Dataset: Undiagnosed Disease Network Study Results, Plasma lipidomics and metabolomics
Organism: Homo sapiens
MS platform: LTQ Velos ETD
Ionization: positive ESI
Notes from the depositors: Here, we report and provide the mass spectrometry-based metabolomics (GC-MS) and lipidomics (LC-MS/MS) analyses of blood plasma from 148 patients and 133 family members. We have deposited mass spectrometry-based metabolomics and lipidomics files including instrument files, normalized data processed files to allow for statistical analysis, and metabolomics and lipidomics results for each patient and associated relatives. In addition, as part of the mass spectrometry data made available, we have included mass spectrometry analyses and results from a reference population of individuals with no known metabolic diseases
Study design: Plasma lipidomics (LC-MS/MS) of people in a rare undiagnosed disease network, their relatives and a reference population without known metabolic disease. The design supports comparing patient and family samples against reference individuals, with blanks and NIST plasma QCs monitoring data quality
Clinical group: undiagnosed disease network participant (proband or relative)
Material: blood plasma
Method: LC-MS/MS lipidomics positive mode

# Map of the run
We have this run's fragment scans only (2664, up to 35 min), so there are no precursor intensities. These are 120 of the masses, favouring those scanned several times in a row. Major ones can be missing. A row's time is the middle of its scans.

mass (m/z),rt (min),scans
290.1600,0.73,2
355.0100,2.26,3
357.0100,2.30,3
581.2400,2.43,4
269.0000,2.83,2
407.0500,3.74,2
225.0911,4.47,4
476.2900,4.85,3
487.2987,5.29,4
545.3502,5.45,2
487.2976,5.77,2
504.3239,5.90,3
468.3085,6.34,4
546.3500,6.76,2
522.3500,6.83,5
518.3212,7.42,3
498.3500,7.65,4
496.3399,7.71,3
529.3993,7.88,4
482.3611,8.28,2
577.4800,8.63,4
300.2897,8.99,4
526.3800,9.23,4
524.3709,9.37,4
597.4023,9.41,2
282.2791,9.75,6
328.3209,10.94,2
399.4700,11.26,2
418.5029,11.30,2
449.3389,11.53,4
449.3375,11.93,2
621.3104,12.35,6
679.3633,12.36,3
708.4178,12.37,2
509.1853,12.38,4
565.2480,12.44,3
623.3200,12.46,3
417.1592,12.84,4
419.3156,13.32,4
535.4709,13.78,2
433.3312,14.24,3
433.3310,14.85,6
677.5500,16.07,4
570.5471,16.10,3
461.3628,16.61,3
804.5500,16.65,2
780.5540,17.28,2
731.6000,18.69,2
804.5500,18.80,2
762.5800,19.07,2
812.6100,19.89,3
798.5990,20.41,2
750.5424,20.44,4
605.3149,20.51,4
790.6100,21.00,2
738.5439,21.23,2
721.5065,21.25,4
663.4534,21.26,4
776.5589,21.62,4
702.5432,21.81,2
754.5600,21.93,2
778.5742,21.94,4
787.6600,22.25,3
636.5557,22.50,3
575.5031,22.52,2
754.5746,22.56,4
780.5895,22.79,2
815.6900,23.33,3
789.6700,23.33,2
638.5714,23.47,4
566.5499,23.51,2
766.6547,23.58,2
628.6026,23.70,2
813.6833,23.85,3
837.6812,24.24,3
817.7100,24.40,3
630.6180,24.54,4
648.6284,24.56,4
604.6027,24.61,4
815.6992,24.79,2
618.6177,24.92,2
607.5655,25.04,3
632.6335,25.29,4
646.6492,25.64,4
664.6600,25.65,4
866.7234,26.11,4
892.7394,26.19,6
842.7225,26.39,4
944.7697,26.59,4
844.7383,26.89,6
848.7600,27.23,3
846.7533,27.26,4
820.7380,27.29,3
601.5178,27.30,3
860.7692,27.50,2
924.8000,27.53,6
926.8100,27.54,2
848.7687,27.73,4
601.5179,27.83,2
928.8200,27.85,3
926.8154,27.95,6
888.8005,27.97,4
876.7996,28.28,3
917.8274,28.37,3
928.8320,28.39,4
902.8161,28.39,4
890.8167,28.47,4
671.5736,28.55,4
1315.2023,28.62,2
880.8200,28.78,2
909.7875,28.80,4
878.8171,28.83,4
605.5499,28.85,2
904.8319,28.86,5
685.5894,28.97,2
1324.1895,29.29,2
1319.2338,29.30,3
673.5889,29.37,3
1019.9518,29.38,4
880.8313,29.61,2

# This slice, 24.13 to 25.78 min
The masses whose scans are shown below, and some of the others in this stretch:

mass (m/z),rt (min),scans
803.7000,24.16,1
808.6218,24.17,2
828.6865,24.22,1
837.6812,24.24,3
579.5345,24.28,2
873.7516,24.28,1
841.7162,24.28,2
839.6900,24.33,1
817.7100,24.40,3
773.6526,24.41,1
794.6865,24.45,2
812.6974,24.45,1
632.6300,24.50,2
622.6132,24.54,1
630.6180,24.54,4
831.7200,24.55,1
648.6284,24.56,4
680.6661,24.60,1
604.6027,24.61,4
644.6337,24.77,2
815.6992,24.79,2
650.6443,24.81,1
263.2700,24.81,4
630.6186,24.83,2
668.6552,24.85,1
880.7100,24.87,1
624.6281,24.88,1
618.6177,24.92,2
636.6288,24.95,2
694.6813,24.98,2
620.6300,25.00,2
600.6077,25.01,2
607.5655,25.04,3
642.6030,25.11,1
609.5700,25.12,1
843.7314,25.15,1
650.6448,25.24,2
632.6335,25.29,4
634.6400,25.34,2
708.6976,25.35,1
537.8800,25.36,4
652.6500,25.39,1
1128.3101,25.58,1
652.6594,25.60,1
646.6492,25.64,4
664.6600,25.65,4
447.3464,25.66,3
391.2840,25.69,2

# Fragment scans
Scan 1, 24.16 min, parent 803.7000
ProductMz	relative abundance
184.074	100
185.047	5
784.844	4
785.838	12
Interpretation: The ion is C46H96N2O6P+.

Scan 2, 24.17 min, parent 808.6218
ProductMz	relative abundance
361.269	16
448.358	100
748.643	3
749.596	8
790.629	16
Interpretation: The ion is C47H87NO7P+. This scan alone may not settle the call.

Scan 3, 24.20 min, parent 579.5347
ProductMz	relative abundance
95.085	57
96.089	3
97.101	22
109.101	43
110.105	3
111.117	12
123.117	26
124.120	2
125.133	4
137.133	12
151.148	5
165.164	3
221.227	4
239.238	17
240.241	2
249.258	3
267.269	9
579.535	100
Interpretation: Fragment formulas: 239.238 C16H31O+, 137.133 C10H17+, 123.117 C9H15+, 109.101 C8H13+, 97.101 C7H13+, 95.085 C7H11+. Tentative composition C37H71O4+.

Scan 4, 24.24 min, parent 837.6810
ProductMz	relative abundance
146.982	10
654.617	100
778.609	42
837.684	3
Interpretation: Likely the lipid SM 42:1;O2 (C47H95N2O6P, [M+Na]+).

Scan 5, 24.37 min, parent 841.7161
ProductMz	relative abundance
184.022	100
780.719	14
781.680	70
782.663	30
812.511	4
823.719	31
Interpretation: Tentative composition C49H98N2O6P+. This scan alone may not settle the call.

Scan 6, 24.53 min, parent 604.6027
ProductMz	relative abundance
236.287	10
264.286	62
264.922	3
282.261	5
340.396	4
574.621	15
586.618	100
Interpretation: Reads as inorganic or metal-containing ion.

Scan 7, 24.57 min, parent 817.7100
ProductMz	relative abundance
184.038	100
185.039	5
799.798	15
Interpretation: Tentative composition C47H96N2O6P+. The selected precursor is its M+2 isotope peak.

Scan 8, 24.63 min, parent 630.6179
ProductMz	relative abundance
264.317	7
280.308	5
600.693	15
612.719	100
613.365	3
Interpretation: The ion is C42H80NO2+. This scan alone may not settle the call. Much of the strong signal is not assigned to this ion.

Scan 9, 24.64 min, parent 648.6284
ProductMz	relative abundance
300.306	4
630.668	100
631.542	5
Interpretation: Reads as inorganic or metal-containing ion.

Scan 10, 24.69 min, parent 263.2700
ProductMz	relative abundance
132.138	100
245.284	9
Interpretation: Tentative composition C14H35N2O2+. This scan alone may not settle the call.

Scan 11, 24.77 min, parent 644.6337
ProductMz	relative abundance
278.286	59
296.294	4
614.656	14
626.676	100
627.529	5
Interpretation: The ion is C43H82NO2+. This scan alone may not settle the call. Much of the strong signal is not assigned to this ion.

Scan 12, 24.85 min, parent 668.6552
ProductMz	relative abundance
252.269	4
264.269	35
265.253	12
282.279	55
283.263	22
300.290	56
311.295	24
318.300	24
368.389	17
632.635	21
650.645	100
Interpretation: Likely the lipid Cer 42:0;O3 (C42H85NO4, [M+H]+).

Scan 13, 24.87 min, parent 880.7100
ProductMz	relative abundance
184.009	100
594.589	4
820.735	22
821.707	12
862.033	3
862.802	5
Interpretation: Tentative composition C52H99NO7P+. This scan alone may not settle the call.

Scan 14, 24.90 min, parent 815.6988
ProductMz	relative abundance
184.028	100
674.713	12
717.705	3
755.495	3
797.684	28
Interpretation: C47H96N2O6P+; most likely C47H95N2O6P as [M+H]+. No structure assigned. This scan alone may not settle the call.

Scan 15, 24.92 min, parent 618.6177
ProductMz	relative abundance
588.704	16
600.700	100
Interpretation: Reads as inorganic or metal-containing ion. This scan alone may not settle the call.

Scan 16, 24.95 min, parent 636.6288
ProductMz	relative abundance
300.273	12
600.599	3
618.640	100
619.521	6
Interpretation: Tentative composition C41H82NO3+. This scan alone may not settle the call. Much of the strong signal is not assigned to this ion.

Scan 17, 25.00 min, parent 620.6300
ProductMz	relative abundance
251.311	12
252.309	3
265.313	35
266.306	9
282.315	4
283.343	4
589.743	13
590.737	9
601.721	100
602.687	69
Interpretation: Reads as inorganic or metal-containing ion. This scan alone may not settle the call.

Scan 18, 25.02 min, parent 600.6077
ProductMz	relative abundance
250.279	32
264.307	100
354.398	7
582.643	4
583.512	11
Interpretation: Tentative composition C41H78NO+. This scan alone may not settle the call. Much of the strong signal is not assigned to this ion.

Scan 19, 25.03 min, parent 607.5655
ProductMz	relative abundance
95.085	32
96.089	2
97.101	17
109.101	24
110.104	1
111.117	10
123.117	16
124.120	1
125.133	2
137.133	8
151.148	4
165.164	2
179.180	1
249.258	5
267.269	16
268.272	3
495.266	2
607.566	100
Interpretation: The ion is C39H75O4+. Class: Glycerolipids.

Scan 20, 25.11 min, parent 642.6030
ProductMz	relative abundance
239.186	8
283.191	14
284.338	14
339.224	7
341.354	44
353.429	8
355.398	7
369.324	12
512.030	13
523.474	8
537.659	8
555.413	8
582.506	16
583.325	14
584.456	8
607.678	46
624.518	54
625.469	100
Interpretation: Tentative composition C39H80NO5+.

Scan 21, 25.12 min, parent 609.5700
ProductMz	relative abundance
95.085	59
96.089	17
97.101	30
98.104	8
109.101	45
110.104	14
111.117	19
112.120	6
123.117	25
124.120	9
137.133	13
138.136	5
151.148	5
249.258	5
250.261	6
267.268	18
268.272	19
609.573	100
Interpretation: Candidate ion formulas, none certain: C41H73N2O+ 0.25. Small ions: 123.117 C9H15+, 111.117 C8H15+, 109.101 C8H13+, 97.101 C7H13+, 95.085 C7H11+.

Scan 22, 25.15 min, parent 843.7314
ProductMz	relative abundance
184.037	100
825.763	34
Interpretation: Tentative composition C49H100N2O6P+. This scan alone may not settle the call.

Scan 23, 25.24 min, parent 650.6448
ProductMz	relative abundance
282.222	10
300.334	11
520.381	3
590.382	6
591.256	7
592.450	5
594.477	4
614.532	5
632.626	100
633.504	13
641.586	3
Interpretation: Tentative composition C42H84NO3+.

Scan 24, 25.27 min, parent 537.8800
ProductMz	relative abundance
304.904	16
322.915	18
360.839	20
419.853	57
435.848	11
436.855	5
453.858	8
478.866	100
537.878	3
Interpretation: Reads as inorganic or metal-containing ion.

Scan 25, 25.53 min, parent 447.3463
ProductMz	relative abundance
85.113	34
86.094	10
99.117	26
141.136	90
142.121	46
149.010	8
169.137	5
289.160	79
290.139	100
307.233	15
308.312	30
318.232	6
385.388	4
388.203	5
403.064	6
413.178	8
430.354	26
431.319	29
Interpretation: Tentative composition C28H47O4+. This scan alone may not settle the call. Much of the strong signal is not assigned to this ion.

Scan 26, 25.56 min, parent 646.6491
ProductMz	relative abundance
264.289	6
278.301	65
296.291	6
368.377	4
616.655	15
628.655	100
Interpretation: The ion is C43H84NO2+. This scan alone may not settle the call. Much of the strong signal is not assigned to this ion.

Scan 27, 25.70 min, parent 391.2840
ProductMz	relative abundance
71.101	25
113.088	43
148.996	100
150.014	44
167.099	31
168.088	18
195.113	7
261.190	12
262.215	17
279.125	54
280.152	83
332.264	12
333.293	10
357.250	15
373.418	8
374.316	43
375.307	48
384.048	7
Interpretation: Tentative composition C24H39O4+. Much of the strong signal is not assigned to this ion.

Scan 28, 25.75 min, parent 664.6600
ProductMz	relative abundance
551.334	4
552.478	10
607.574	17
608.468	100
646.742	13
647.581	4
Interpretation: Tentative composition C43H86NO3+. This scan alone may not settle the call. Much of the strong signal is not assigned to this ion.

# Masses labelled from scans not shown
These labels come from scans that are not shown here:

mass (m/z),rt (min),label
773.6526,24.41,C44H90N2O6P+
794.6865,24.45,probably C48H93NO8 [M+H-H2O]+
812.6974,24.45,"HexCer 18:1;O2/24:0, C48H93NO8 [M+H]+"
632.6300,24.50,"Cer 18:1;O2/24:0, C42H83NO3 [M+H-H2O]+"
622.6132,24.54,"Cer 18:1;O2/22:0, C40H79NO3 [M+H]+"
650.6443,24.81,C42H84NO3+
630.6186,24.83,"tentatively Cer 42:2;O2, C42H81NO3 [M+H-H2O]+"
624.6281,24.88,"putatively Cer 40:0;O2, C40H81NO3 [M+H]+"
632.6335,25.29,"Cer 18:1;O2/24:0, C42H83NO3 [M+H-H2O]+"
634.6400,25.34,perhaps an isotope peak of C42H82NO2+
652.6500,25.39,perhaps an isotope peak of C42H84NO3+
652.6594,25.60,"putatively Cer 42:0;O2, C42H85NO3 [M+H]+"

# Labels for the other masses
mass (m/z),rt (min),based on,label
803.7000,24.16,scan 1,probably C46H96N2O6P+
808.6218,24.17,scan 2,probably C47H87NO7P+
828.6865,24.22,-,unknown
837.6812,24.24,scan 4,"likely SM 42:1;O2, C47H95N2O6P [M+Na]+"
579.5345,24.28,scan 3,tentatively C37H71O4+
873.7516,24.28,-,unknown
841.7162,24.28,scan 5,tentatively C49H98N2O6P+
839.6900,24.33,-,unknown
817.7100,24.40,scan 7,perhaps an isotope peak of C47H96N2O6P+
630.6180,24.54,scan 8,probably C42H80NO2+ (the spectrum may be mixed)
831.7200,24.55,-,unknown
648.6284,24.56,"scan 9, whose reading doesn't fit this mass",unknown
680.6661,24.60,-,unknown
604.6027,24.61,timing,probably [M+H-H2O]+ of the molecule that gives 622.6132 (Cer 18:1;O2/22:0)
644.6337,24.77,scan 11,probably C43H82NO2+ (the spectrum may be mixed)
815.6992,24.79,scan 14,probably C47H95N2O6P [M+H]+
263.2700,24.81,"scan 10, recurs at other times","tentatively C14H35N2O2+ (perhaps background, or a peak's tail)"
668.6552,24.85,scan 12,"likely Cer 42:0;O3, C42H85NO4 [M+H]+"
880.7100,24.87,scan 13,tentatively C52H99NO7P+
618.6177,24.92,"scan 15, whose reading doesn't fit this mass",unknown
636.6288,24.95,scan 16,tentatively C41H82NO3+ (the spectrum may be mixed)
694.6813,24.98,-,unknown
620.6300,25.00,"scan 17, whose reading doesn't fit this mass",unknown
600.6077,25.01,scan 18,tentatively C41H78NO+ (the spectrum may be mixed)
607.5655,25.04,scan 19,C39H75O4+
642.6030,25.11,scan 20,tentatively C39H80NO5+
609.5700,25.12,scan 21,unknown
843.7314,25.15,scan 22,tentatively C49H100N2O6P+
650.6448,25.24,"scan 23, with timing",probably [M+H]+ of the molecule that gives 632.6335 (Cer 18:1;O2/24:0)
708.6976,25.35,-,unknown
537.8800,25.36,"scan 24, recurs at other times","probably an inorganic or metal-containing ion (perhaps background, or a peak's tail)"
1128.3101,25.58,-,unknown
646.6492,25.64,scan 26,probably C43H84NO2+ (the spectrum may be mixed)
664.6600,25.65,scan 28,tentatively C43H86NO3+ (the spectrum may be mixed)
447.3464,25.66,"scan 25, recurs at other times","tentatively C28H47O4+ (the spectrum may be mixed) (perhaps background, or a peak's tail)"
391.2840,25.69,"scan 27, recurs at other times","tentatively C24H39O4+ (the spectrum may be mixed) (perhaps background, or a peak's tail)"

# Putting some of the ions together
- At 24.54 min, 2 masses probably come from one molecule, Cer 18:1;O2/22:0 (C40H79NO3): 622.6132 [M+H]+ and 604.6027 [M+H-H2O]+.
- At 25.29 min, 2 masses probably come from one molecule, Cer 18:1;O2/24:0 (C42H83NO3): 632.6335 [M+H-H2O]+ and 650.6448 [M+H]+.